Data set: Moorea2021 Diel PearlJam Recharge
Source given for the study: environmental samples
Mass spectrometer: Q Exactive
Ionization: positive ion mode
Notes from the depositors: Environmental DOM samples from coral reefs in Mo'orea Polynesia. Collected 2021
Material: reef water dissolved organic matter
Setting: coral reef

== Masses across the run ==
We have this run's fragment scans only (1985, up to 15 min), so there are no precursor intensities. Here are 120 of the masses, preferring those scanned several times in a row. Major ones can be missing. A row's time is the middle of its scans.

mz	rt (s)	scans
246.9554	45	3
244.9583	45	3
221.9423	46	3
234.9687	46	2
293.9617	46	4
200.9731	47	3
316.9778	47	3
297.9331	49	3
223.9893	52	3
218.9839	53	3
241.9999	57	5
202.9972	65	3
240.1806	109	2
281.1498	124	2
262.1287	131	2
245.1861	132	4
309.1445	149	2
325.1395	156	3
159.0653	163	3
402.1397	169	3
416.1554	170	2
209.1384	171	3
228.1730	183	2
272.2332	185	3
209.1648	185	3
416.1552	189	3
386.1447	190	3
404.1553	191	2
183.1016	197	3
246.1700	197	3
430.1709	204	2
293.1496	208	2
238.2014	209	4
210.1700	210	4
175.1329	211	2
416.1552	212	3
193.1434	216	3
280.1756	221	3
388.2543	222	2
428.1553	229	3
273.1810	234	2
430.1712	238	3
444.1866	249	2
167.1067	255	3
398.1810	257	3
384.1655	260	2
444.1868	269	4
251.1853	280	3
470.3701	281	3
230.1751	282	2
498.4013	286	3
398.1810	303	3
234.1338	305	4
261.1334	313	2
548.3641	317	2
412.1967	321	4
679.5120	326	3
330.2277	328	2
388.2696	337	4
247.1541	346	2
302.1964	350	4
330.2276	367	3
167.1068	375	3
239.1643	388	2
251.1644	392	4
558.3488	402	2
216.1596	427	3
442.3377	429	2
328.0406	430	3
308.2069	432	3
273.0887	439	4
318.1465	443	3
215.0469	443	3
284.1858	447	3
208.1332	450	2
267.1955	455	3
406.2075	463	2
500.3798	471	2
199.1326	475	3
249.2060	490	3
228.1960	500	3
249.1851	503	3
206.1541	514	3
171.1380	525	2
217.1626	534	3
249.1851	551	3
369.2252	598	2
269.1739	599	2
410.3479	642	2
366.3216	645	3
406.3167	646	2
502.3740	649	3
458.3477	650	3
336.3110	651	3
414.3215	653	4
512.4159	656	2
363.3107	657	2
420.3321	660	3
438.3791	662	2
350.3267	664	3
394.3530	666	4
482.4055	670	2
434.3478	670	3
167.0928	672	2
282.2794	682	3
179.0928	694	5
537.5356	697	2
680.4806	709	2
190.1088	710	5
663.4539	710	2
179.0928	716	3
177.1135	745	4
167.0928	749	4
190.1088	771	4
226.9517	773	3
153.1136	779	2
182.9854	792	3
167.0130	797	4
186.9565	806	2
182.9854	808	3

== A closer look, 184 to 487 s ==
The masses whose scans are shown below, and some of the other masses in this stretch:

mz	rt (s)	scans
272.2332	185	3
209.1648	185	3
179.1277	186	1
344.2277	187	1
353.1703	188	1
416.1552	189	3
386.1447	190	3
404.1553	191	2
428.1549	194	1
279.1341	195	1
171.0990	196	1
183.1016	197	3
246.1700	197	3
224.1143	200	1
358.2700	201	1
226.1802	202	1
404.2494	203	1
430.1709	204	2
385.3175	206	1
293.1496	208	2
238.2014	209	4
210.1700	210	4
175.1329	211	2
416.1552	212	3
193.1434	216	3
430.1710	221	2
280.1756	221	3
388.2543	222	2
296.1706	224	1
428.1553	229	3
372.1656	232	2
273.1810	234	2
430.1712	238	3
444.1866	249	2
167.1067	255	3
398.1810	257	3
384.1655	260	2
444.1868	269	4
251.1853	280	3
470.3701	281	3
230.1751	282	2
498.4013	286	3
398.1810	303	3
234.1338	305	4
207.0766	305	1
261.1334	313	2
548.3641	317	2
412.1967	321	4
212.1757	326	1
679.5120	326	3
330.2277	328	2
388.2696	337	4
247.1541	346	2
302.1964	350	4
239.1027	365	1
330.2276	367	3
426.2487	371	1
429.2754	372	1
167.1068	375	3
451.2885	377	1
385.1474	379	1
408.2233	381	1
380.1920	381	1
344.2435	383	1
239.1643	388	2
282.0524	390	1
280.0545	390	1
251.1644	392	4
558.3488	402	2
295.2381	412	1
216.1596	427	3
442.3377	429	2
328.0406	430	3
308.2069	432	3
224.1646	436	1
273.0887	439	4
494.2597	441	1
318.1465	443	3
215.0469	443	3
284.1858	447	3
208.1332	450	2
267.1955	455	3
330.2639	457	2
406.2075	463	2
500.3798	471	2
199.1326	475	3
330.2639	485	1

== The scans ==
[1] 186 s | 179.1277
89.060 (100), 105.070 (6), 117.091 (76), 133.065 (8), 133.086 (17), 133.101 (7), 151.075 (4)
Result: Losses from the precursor: C2H6O to 133.086. Tentatively 2-[2-(2-Ethoxyethoxy)ethoxy]ethanol, CCOCCOCCOCCO or a related isomer (C8H18O4, [M+H]+). (p = 0.56).
Possible structures for C8H18O4 [M+H]+ (probability):
- 2-[2-(2-Ethoxyethoxy)ethoxy]ethanol, CCOCCOCCOCCO, p=27%
- something else, p=73%

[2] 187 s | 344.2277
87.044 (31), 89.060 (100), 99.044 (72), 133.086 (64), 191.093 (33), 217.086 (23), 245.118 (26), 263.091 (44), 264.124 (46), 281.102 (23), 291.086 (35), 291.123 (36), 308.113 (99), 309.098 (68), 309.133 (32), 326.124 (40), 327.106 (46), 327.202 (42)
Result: Losses from the precursor: NH3 to 327.202. Tentative composition C14H34NO8+. A better scan would help confirm this. Much of the strong signal is not assigned to this ion.

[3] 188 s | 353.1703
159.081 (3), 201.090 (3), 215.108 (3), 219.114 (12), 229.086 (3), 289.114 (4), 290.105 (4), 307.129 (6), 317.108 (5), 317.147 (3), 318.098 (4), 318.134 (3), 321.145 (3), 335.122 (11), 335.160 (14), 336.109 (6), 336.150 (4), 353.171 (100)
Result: Losses from the precursor: H2O to 335.160, CH4O to 321.145, H2O + NH3 to 318.134, C2H6O to 307.129. Tentative composition C17H25N2O6+. A better scan would help confirm this. (p = 0.80)

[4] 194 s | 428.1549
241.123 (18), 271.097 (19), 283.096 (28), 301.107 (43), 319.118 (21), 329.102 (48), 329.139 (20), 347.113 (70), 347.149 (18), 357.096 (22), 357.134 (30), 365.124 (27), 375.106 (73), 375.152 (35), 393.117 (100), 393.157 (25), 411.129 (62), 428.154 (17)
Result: Losses from the precursor: NH3 to 411.129, H2O + NH3 to 393.117. The ion is C19H26NO10+. (p = 0.99)

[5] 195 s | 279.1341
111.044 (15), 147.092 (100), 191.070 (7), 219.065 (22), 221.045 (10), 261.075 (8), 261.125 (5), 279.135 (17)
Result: Losses from the precursor: C5H8O4 to 147.092. [M+H]+ of C14H18N2O4; best candidate, uncertain: alpha-ribazole, Cc1cc2ncn(C3OC(CO)C(O)C3O)c2cc1C. (p = 0.68).
Possible structures for C14H18N2O4 [M+H]+ (probability):
- alpha-ribazole, Cc1cc2ncn(C3OC(CO)C(O)C3O)c2cc1C, p=68%
- something else, p=32%

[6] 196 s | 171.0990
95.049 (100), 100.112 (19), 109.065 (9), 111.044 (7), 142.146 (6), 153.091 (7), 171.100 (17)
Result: The ion is C7H16NaO3+. This ion alone may not settle the call.

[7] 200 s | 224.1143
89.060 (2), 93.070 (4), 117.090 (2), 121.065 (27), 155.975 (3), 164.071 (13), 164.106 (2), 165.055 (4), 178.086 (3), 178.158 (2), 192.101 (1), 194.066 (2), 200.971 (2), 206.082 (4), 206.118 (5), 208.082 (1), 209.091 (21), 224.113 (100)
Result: Small ions: 93.070 C7H9+, 89.060 C4H9O2+. No formula scored well. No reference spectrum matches.

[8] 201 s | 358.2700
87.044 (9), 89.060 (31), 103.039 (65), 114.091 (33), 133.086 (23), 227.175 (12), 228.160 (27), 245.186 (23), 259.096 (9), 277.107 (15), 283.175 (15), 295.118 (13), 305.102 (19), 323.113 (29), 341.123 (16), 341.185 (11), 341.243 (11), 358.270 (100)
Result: Losses from the precursor: NH3 to 341.243. [M+H]+ of C18H35N3O4; best candidate, uncertain: 6-[6-(6-aminohexanoylamino)hexanoylamino]hexanoic acid, NCCCCCC(=O)NCCCCCC(=O)NCCCCCC(=O)O. (p = 0.66).
Possible structures for C18H35N3O4 [M+H]+ (probability):
- 6-[6-(6-aminohexanoylamino)hexanoylamino]hexanoic acid, NCCCCCC(=O)NCCCCCC(=O)NCCCCCC(=O)O, p=66%
- something else, p=34%

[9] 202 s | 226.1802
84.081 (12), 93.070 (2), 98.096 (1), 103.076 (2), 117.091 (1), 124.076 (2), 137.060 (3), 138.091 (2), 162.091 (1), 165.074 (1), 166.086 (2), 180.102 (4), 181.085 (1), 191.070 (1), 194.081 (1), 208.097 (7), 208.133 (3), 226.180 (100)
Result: Likely formula C13H23NO2 ([M+H]+, ion C13H24NO2+).

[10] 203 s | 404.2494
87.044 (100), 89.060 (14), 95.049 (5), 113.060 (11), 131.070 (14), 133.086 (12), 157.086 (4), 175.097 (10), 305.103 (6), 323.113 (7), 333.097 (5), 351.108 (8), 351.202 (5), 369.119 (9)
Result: Tentative composition C16H38NO10+. This ion alone may not settle the call. (p = 0.69)

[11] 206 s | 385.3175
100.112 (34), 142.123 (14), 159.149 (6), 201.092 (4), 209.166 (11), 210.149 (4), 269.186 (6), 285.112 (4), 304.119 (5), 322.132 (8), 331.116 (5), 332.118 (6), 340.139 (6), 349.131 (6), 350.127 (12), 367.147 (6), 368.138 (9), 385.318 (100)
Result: The ion is C20H41N4O3+. A better scan would help confirm this.

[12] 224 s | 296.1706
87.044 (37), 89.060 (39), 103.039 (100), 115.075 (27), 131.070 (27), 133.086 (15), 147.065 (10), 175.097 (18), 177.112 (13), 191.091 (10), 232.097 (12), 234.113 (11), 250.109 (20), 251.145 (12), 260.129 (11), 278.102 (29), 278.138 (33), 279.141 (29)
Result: Likely formula C12H22O7 ([M+NH4]+, ion C12H26NO7+). (p = 0.95).
Possible structures for C12H22O7 [M+NH4]+ (probability):
- 1,4,7,10,13,16-hexaoxacyclooctadecan-2-one, O=C1COCCOCCOCCOCCOCCO1, p=14%
- something else, p=86%

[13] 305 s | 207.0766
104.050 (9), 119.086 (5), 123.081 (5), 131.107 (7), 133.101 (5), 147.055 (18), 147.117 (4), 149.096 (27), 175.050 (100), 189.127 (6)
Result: The ion is C10H11N2O3+. Possibly formed in the source. (p = 0.91)

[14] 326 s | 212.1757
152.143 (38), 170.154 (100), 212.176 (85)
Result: Likely formula C11H21N3O ([M+H]+, ion C11H22N3O+). (p = 0.82)

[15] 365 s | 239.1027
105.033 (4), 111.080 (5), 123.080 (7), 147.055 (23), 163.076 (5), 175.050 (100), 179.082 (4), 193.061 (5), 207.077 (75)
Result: The ion is C11H15N2O4+. (p = 1.00)

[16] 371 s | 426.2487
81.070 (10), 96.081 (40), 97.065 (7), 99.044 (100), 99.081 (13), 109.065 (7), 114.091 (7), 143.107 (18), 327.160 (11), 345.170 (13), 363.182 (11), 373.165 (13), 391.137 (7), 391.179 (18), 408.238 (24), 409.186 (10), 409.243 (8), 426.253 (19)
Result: The ion is C22H36NO7+. (p = 0.93)

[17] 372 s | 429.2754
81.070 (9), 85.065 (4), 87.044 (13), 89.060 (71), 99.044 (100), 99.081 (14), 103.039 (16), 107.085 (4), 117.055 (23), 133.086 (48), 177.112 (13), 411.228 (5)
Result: Small ions: 133.086 C6H13O3+, 117.055 C5H9O3+, 103.039 C4H7O3+, 99.044 C5H7O2+, 89.060 C4H9O2+. No formula scored well. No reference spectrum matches.

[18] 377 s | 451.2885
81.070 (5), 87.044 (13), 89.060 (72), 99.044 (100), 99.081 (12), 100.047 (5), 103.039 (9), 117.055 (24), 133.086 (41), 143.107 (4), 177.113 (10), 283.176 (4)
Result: Small ions: 133.086 C6H13O3+, 117.055 C5H9O3+, 99.044 C5H7O2+, 89.060 C4H9O2+, 87.044 C4H7O2+. No formula scored well. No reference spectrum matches.

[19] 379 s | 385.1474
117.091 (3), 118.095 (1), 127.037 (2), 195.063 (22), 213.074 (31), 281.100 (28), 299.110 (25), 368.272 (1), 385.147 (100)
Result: [M+Na]+ of C16H26O9, probably CC(O)CC(=O)OC(C)CC(=O)OC(C)CC(=O)OC(C)CC(=O)O. (p = 0.78).
Possible structures for C16H26O9 [M+Na]+ (probability):
- CC(O)CC(=O)OC(C)CC(=O)OC(C)CC(=O)OC(C)CC(=O)O, p=78%
- something else, p=22%

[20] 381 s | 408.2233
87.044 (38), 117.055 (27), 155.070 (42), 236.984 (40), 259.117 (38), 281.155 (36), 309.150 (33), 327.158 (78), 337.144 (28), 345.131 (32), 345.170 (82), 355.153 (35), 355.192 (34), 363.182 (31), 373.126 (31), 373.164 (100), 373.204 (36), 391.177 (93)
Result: The ion is C18H34NO9+. A better scan would help confirm this. Much of the strong signal is not assigned to this ion.

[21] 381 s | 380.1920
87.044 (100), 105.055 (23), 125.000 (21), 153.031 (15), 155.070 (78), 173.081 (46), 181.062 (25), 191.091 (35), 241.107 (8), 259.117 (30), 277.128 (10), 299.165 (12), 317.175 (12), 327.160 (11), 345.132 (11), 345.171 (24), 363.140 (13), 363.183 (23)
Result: Appears at about the same time as scan 19, and the two masses fit one molecule, C16H26O9, as [M+Na]+ there and [M+NH4]+ here. [M+NH4]+ of C16H26O9; best candidate, uncertain: CC(O)CC(=O)OC(C)CC(=O)OC(C)CC(=O)OC(C)CC(=O)O. (p = 0.68). Class: Carboxylic acids and derivatives.
Possible structures for C16H26O9 [M+NH4]+ (probability):
- CC(O)CC(=O)OC(C)CC(=O)OC(C)CC(=O)OC(C)CC(=O)O, p=68%
- something else, p=32%

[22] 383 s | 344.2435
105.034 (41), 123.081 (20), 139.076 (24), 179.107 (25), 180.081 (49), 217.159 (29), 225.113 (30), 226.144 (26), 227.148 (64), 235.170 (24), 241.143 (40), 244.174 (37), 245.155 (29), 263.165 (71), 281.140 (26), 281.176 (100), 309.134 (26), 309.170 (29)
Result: The ion is C18H34NO5+. A better scan would help confirm this. (p = 0.96)

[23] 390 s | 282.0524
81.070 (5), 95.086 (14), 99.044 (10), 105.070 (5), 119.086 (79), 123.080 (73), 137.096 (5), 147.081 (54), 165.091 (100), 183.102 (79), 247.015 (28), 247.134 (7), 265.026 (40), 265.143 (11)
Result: Losses from the precursor: NH3 to 265.026, H2O + NH3 to 247.015. Small ions: 165.091 C10H13O2+, 123.080 C8H11O+, 119.086 C9H11+, 99.044 C5H7O2+, 95.086 C7H11+. No formula scored well. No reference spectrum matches.

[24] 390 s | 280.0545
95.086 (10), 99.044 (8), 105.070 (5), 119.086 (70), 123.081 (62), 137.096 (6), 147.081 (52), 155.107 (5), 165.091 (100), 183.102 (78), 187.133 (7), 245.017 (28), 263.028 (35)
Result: Losses from the precursor: NH3 to 263.028, H2O + NH3 to 245.017. Likely formula C10H15BrO3 ([M+NH4]+, ion C10H19BrNO3+). (p = 0.91)

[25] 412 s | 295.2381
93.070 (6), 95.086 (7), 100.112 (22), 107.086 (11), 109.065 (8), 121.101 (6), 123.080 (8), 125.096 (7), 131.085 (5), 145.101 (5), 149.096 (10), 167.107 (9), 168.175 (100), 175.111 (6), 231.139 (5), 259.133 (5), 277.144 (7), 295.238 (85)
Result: Tentative composition C17H31N2O2+. (p = 0.72)

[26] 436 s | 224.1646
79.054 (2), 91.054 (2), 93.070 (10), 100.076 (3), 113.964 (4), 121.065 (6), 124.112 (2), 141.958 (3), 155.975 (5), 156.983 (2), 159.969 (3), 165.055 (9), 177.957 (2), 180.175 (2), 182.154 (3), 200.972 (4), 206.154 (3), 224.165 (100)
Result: Losses from the precursor: H2O to 206.154, C2H2O to 182.154, CO2 to 180.175. Likely formula C13H21NO2 ([M+H]+, ion C13H22NO2+).

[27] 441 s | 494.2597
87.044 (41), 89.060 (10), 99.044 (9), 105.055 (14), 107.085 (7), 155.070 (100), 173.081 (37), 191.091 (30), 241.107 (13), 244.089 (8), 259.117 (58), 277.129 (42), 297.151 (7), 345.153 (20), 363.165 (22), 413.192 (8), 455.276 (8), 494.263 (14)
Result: Likely formula C22H36O11 ([M+NH4]+, ion C22H40NO11+). (p = 0.97). Class: Carboxylic acids and derivatives.
Possible structures for C22H36O11 [M+NH4]+ (probability):
- CCOC(=O)CC(C)OC(=O)CC(C)OC(=O)CC(C)OC(=O)CC(C)OC(=O)CC(C)O (in silico), p=13%
- something else, p=87%

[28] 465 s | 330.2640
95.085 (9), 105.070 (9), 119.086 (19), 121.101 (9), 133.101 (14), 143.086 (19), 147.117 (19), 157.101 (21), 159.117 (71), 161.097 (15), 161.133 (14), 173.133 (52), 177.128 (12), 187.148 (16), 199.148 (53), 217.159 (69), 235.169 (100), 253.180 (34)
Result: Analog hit: 12-Hydroxy-6-epi-albrassitriol | CC1(C)CCCC2(C)C1C(O)C=C(CO)C2(O)CO | [M+NH4]+ | delta +42.0470 | +C3H6. That gives C18H32O4 ([M+NH4]+). The link is tentative.

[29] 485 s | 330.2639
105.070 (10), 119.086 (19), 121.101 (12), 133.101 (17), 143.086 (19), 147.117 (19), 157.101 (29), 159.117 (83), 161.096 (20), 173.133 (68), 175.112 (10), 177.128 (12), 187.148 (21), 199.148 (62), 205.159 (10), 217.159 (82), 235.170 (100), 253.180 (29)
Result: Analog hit: 12-Hydroxy-6-epi-albrassitriol | CC1(C)CCCC2(C)C1C(O)C=C(CO)C2(O)CO | [M+NH4]+ | delta +42.0470 | +C3H6. Likely C18H32O4, observed as [M+NH4]+. The link is tentative.

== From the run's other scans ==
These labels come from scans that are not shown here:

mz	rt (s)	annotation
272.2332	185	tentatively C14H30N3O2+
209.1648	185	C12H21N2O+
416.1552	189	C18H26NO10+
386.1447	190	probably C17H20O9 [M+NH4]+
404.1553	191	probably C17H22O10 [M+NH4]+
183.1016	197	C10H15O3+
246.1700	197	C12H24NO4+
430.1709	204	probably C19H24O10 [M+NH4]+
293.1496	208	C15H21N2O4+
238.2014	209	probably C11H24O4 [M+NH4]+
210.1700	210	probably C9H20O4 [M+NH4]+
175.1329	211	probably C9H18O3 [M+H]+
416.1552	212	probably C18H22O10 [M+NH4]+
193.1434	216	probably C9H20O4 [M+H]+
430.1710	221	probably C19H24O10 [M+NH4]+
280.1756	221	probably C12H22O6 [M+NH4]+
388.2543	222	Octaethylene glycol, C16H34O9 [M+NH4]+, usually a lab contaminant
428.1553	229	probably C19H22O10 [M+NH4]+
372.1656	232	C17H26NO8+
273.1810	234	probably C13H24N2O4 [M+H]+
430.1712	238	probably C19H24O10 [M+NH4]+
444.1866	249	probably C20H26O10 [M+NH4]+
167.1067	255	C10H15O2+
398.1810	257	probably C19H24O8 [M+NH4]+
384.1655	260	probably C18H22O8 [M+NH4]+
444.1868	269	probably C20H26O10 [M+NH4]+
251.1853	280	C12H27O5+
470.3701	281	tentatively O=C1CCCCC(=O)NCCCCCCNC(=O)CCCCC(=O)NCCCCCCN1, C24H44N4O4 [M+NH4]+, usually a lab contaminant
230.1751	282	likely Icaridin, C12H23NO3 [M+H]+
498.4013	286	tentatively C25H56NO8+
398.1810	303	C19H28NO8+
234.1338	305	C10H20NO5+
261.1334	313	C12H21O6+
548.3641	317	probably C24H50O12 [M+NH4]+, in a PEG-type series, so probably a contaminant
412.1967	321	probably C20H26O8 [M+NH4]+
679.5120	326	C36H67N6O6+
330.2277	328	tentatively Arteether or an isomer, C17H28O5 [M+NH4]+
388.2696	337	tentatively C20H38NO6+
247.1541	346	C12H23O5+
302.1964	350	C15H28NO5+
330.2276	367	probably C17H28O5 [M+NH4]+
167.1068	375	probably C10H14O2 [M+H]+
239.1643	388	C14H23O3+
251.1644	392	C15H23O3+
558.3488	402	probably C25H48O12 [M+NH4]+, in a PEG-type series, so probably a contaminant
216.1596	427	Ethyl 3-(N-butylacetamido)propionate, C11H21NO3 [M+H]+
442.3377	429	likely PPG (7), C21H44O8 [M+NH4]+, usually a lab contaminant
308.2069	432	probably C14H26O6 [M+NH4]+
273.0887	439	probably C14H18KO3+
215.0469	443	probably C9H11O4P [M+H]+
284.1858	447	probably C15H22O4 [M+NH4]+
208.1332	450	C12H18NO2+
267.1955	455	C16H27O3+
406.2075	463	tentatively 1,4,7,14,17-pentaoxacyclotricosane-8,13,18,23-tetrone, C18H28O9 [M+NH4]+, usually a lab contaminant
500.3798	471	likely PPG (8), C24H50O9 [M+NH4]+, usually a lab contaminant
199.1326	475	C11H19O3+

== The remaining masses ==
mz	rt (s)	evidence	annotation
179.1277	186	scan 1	tentatively 2-[2-(2-Ethoxyethoxy)ethoxy]ethanol or an isomer, C8H18O4 [M+H]+, usually a lab contaminant
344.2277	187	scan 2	tentatively C14H34NO8+ (the spectrum may be mixed), in a PEG-type series, so probably a contaminant
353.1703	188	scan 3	tentatively C17H25N2O6+
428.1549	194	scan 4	C19H26NO10+
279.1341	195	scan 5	tentatively alpha-ribazole, C14H18N2O4 [M+H]+
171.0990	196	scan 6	probably C7H16NaO3+
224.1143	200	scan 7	not assigned
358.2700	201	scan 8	tentatively 6-[6-(6-aminohexanoylamino)hexanoylamino]hexanoic acid, C18H35N3O4 [M+H]+, usually a lab contaminant
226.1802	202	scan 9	probably C13H23NO2 [M+H]+
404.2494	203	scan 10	tentatively C16H38NO10+
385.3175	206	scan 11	probably C20H41N4O3+
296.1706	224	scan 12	probably C12H22O7 [M+NH4]+
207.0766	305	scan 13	C10H11N2O3+
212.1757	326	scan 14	probably C11H21N3O [M+H]+
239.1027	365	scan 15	C11H15N2O4+
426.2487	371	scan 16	C22H36NO7+
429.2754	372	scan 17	not assigned
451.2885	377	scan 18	not assigned
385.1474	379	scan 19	likely CC(O)CC(=O)OC(C)CC(=O)OC(C)CC(=O)OC(C)CC(=O)O, C16H26O9 [M+Na]+
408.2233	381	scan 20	probably C18H34NO9+ (the spectrum may be mixed)
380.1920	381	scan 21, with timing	probably [M+NH4]+ of the molecule that gives 385.1474 (C16H26O9)
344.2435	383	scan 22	probably C18H34NO5+
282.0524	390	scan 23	not assigned
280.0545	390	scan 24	probably C10H15BrO3 [M+NH4]+
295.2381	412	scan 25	tentatively C17H31N2O2+
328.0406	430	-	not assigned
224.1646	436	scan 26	probably C13H21NO2 [M+H]+
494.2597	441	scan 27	probably C22H36O11 [M+NH4]+
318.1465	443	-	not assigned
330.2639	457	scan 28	probably C18H32O4 [M+NH4]+
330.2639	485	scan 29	probably C18H32O4 [M+NH4]+

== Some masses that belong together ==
- At 379 s, 2 masses probably come from one molecule, likely CC(O)CC(=O)OC(C)CC(=O)OC(C)CC(=O)OC(C)CC(=O)O (C16H26O9): 385.1474 [M+Na]+ and 380.1920 [M+NH4]+.